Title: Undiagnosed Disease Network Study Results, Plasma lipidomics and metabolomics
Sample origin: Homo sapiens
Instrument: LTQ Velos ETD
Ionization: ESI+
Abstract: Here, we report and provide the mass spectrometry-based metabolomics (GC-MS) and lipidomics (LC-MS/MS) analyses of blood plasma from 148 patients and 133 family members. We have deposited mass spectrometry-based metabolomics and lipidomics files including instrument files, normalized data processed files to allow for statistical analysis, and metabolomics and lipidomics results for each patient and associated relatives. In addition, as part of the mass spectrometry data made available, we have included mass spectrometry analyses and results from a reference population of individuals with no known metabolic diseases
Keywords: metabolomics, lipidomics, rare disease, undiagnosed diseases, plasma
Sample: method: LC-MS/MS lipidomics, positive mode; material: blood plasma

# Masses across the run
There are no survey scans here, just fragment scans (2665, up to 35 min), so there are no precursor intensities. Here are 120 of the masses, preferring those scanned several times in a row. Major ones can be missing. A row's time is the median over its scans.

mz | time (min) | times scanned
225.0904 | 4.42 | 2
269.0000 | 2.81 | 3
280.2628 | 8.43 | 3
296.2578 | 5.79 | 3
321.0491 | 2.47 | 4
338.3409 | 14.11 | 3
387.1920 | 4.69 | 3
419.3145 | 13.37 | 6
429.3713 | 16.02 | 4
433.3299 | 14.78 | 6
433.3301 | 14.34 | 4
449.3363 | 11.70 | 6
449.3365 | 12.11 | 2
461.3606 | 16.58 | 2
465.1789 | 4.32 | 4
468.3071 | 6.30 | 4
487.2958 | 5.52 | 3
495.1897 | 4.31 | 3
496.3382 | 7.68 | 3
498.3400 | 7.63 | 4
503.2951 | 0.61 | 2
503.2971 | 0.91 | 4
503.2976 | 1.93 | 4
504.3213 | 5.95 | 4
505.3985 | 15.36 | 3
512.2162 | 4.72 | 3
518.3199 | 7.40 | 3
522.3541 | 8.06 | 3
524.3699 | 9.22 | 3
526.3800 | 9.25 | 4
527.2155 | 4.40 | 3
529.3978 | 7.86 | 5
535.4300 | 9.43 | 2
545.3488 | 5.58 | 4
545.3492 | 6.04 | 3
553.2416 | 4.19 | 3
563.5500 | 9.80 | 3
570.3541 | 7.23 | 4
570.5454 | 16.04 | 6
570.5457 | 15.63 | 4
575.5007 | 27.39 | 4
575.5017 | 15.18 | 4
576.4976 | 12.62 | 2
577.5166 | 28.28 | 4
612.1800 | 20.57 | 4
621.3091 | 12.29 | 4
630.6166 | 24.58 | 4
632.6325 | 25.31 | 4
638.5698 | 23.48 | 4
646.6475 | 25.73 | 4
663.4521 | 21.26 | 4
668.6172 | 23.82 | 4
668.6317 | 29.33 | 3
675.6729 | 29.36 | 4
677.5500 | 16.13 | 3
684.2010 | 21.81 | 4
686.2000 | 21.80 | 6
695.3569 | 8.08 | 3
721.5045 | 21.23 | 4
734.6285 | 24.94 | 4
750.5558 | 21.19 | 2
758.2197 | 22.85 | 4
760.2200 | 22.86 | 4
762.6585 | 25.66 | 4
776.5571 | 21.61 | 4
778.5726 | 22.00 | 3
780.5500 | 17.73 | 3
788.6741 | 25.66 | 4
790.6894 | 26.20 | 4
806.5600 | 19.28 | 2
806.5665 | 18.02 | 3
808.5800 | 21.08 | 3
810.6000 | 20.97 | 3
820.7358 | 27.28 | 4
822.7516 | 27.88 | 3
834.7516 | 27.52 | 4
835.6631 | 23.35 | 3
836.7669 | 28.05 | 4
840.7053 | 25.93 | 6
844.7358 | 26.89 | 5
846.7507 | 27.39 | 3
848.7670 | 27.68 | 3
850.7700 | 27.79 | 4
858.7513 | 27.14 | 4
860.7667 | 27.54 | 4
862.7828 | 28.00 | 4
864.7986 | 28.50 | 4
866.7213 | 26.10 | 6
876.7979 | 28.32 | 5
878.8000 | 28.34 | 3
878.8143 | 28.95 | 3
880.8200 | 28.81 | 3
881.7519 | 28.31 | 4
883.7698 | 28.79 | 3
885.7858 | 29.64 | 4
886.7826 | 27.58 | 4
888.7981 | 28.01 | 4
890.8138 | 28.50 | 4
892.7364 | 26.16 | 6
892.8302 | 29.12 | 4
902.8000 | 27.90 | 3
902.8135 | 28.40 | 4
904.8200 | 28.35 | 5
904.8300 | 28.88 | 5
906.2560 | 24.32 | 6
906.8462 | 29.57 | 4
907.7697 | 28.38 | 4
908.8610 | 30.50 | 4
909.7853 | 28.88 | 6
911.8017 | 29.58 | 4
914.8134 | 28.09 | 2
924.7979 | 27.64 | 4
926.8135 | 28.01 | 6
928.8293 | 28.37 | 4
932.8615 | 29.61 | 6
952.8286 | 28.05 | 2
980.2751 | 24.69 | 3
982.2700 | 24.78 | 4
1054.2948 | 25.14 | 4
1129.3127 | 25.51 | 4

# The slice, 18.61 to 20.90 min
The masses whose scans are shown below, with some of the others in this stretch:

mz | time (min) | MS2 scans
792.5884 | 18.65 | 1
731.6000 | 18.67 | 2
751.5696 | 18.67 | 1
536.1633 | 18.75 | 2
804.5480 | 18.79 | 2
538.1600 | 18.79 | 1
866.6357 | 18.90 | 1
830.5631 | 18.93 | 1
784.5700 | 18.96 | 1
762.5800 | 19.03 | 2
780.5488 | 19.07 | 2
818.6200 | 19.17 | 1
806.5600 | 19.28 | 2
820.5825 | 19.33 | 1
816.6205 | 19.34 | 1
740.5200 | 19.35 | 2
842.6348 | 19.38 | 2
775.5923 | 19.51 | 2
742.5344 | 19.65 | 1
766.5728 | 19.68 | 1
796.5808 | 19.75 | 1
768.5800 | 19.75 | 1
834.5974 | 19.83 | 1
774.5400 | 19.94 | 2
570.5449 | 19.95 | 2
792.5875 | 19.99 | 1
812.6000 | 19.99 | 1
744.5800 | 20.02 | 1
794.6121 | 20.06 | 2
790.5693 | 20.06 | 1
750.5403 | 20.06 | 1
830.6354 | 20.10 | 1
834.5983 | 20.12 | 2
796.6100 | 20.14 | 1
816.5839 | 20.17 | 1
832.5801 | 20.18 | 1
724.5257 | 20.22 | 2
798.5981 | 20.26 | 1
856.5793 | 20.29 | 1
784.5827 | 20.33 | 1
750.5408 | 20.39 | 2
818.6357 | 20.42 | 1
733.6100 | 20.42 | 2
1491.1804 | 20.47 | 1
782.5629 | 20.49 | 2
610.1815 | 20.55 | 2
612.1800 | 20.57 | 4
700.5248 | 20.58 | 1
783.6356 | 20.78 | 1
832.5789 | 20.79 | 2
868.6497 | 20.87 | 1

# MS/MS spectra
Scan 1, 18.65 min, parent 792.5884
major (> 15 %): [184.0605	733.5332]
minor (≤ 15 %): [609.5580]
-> Likely the lipid PC 38:4 (C46H84NO8P, [M+H-H2O]+). (p = 0.72).
Peak assignments: 609.5580 C42H73O2+; 184.0605 C8H10NO4+

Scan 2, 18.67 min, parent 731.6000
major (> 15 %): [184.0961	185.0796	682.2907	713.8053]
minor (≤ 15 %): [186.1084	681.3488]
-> Composition C41H84N2O6P+; not identified further. (p = 0.98). Likely class: Sphingolipids. This scan alone may not settle the call.
Peak assignments: 184.0961 C9H14NO3+

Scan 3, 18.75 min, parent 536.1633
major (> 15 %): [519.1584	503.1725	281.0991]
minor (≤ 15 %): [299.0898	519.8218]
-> Likely siloxane background ion. This scan alone may not settle the call. (p = 0.93)

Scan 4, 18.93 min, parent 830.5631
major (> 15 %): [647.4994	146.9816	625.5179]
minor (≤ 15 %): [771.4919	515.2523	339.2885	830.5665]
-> Ion C46H82NNaO8P+, likely [M+Na]+ of C46H82NO8P; structure open. (p = 0.78).
Peak assignments: 830.5665 C46H82NNaO8P+ precursor; 771.4919 C43H73NaO8P+ loss of C3H9N; 146.9816 C2H5NaO4P+

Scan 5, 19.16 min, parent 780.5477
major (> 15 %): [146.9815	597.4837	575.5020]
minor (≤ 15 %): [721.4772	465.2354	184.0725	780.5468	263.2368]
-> Ion C42H80NNaO8P+, likely [M+Na]+ of C42H80NO8P; structure open. (p = 0.83). Likely class: Glycerophospholipids.
Peak assignments: 780.5468 C42H80NNaO8P+ precursor; 721.4772 C39H71NaO8P+ loss of C3H9N; 465.2354 C23H39NaO6P+; 146.9815 C2H5NaO4P+

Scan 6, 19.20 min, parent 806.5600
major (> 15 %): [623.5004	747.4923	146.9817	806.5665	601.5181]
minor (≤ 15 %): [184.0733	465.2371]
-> Ion formula probably C44H82NNaO8P+. (p = 0.72). Likely class: Glycerophospholipids. This scan alone may not settle the call.
Peak assignments: 806.5665 C44H82NNaO8P+ precursor; 747.4923 C41H73NaO8P+ loss of C3H9N; 146.9817 C2H5NaO4P+

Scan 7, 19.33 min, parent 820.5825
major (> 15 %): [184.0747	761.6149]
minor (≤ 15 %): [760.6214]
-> Ion formula probably C47H83NO8P+.
Peak assignments: 184.0747 C12H10NO+

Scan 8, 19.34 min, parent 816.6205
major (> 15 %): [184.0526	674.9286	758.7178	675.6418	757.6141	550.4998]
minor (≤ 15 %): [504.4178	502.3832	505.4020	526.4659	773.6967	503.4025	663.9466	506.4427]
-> Ion formula probably C44H87N3O8P+. This ion alone may not settle the call. (p = 0.62).
Peak assignments: 505.4020 C28H58O5P+; 504.4178 C28H59NO4P+

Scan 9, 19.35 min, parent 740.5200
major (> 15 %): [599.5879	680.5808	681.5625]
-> Composition C41H75NO8P+; not identified further. This scan alone may not settle the call. Much of the strong signal is not assigned to this ion.

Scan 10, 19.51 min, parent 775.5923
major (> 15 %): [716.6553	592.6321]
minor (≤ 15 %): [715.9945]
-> Ion formula probably C42H84N2O8P+. This scan alone may not settle the call. Much of the strong signal is not assigned to this ion.

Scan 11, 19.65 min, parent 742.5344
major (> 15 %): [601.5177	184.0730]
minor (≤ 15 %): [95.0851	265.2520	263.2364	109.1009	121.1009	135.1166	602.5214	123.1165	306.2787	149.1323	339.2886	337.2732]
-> Composition C41H77NO8P+; not identified further. (p = 1.00). Likely class: Glycerophospholipids.
Peak assignments: 601.5177 C39H69O4+; 339.2886 C21H39O3+; 337.2732 C21H37O3+; 306.2787 C20H36NO+; 265.2520 C18H33O+; 263.2364 C18H31O+; 184.0730 C5H15NO4P+; 149.1323 C11H17+; 135.1166 C10H15+; 123.1165 C9H15+; 121.1009 C9H13+; 109.1009 C8H13+; 95.0851 C7H11+

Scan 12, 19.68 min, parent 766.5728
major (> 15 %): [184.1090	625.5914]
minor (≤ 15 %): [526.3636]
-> Ion formula probably C44H81NO7P+. (p = 0.85). Likely class: Glycerophospholipids.
Peak assignments: 625.5914 C43H77O2+; 526.3636 C29H53NO5P+; 184.1090 C6H19NO3P+

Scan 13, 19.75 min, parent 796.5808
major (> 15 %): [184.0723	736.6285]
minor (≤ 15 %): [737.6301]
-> Composition C45H83NO8P+; not identified further. (p = 0.99). Likely class: Glycerophospholipids.
Peak assignments: 184.0723 C5H15NO4P+

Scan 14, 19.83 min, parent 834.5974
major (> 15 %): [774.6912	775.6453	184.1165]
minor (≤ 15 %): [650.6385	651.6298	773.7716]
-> Ion formula probably C48H85NO8P+. Much of the strong signal is not assigned to this ion.

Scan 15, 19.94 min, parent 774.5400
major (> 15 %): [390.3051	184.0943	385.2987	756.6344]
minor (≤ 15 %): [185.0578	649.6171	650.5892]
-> Likely the lipid PE 40:6 (C45H78NO8P, [M+H-H2O]+).

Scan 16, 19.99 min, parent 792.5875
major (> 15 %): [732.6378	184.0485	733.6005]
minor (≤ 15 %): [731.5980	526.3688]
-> Ion formula probably C46H83NO7P+. This scan alone may not settle the call. Much of the strong signal is not assigned to this ion.

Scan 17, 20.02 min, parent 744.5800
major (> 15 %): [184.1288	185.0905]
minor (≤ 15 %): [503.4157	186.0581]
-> Ion formula probably C42H81NO7P+. The selected precursor is its M+2 isotope peak.

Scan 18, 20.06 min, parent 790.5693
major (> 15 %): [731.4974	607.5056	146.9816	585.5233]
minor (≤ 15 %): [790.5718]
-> Ion C44H82NNaO7P+, likely [M+Na]+ of C44H82NO7P; structure open. (p = 0.75). Likely class: Glycerophospholipids.
Peak assignments: 790.5718 C44H82NNaO7P+ precursor; 731.4974 C41H73NaO7P+ loss of C3H9N; 585.5233 C39H69O3+; 146.9816 C2H5NaO4P+

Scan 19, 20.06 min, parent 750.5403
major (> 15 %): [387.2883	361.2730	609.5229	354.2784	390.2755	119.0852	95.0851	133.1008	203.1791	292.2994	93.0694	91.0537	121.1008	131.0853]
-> Ion C43H77NO7P+, likely [M+H]+ of C43H76NO7P; structure open. (p = 0.99).
Peak assignments: 609.5229 C41H69O3+; 390.2755 C20H41NO4P+; 387.2883 C25H39O3+; 361.2730 C23H37O3+; 354.2784 C24H36NO+; 292.2994 C20H38N+; 203.1791 C15H23+; 133.1008 C10H13+; 131.0853 C10H11+; 121.1008 C9H13+; 119.0852 C9H11+; 95.0851 C7H11+; 93.0694 C7H9+; 91.0537 C7H7+

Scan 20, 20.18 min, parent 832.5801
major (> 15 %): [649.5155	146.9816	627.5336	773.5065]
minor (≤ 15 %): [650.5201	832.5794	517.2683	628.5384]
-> Composition C46H84NNaO8P+; not identified further. (p = 0.91). Likely class: Glycerophospholipids.
Peak assignments: 832.5794 C46H84NNaO8P+ precursor; 773.5065 C43H75NaO8P+ loss of C3H9N; 517.2683 C27H43NaO6P+; 146.9816 C2H5NaO4P+

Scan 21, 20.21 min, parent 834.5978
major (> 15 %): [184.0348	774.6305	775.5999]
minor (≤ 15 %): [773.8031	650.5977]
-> Ion formula probably C48H85NO8P+.

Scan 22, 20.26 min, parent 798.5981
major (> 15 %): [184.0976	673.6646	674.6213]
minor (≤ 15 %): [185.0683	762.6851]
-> Ion formula probably C45H85NO8P+. This scan alone may not settle the call.

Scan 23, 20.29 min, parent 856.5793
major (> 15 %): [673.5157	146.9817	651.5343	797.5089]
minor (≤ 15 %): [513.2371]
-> A weak lead: PC 40:6, C48H84NO8P, [M+Na]+. (p = 0.61).
Peak assignments: 797.5089 C45H75NaO8P+ loss of C3H9N; 651.5343 C43H71O4+; 513.2371 C27H39NaO6P+; 146.9817 C2H5NaO4P+

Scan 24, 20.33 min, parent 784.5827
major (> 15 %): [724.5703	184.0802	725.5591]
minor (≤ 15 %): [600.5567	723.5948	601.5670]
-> Ion formula probably C44H83NO8P+. This scan alone may not settle the call.

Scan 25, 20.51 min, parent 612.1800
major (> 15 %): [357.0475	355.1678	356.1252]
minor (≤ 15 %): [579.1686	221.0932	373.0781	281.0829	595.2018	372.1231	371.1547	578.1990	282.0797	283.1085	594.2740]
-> Likely siloxane background ion. This scan alone may not settle the call. (p = 0.93)

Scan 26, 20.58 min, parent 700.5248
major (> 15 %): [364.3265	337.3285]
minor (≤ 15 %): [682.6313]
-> Ion formula probably C39H75NO7P+. This scan alone may not settle the call.

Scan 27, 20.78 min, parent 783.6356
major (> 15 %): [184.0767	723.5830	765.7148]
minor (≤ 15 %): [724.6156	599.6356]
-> Ion formula probably C45H88N2O6P+. This scan alone may not settle the call.

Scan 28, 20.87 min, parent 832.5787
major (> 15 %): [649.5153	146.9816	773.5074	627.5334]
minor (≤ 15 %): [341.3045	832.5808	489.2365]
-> A weak lead: PC 38:4, C46H84NO8P, [M+Na]+. (p = 0.50).
Peak assignments: 832.5808 C46H84NNaO8P+ precursor; 773.5074 C43H75NaO8P+ loss of C3H9N; 489.2365 C25H39NaO6P+; 341.3045 C21H41O3+; 146.9816 C2H5NaO4P+

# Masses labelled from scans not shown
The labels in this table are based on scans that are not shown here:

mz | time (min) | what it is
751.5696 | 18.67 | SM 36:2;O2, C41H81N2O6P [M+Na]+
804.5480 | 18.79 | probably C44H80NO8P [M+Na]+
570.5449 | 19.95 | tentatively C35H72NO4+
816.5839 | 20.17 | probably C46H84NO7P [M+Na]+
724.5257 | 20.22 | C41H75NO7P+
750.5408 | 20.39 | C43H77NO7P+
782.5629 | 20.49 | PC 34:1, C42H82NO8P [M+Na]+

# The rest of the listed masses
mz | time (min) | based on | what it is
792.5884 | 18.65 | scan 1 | likely PC 38:4, C46H84NO8P [M+H-H2O]+
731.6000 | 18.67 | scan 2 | probably C41H84N2O6P+
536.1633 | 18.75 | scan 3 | probably a siloxane background ion
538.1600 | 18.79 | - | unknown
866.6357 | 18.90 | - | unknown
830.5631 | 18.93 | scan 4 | probably C46H82NO8P [M+Na]+
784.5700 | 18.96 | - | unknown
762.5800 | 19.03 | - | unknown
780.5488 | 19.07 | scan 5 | probably C42H80NO8P [M+Na]+
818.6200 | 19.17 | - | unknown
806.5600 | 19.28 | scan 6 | tentatively C44H82NNaO8P+
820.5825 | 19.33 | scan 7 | tentatively C47H83NO8P+
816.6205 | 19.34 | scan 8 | tentatively C44H87N3O8P+
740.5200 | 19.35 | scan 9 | probably C41H75NO8P+ (the spectrum may be mixed)
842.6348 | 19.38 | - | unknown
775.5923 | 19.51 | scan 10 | tentatively C42H84N2O8P+ (the spectrum may be mixed)
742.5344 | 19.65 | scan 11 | C41H77NO8P+
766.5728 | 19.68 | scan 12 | tentatively C44H81NO7P+
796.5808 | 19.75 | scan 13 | C45H83NO8P+
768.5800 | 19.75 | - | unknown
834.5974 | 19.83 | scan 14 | tentatively C48H85NO8P+ (the spectrum may be mixed)
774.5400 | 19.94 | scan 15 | likely PE 40:6, C45H78NO8P [M+H-H2O]+
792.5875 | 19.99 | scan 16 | tentatively C46H83NO7P+ (the spectrum may be mixed)
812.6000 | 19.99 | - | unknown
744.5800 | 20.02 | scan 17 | perhaps an isotope peak of C42H81NO7P+
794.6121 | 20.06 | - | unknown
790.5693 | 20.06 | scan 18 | probably C44H82NO7P [M+Na]+
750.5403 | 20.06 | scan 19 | probably C43H76NO7P [M+H]+
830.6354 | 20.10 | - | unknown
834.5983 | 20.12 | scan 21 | tentatively C48H85NO8P+
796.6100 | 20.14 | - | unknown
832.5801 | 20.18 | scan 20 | C46H84NNaO8P+
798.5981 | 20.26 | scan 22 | tentatively C45H85NO8P+
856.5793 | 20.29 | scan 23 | tentatively PC 40:6, C48H84NO8P [M+Na]+
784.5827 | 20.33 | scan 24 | tentatively C44H83NO8P+
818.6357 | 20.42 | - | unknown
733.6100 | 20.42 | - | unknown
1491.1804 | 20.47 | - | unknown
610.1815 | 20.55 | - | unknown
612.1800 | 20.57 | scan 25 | probably a siloxane background ion
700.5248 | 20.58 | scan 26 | tentatively C39H75NO7P+
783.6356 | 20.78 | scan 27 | tentatively C45H88N2O6P+
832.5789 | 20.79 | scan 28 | tentatively PC 38:4, C46H84NO8P [M+Na]+
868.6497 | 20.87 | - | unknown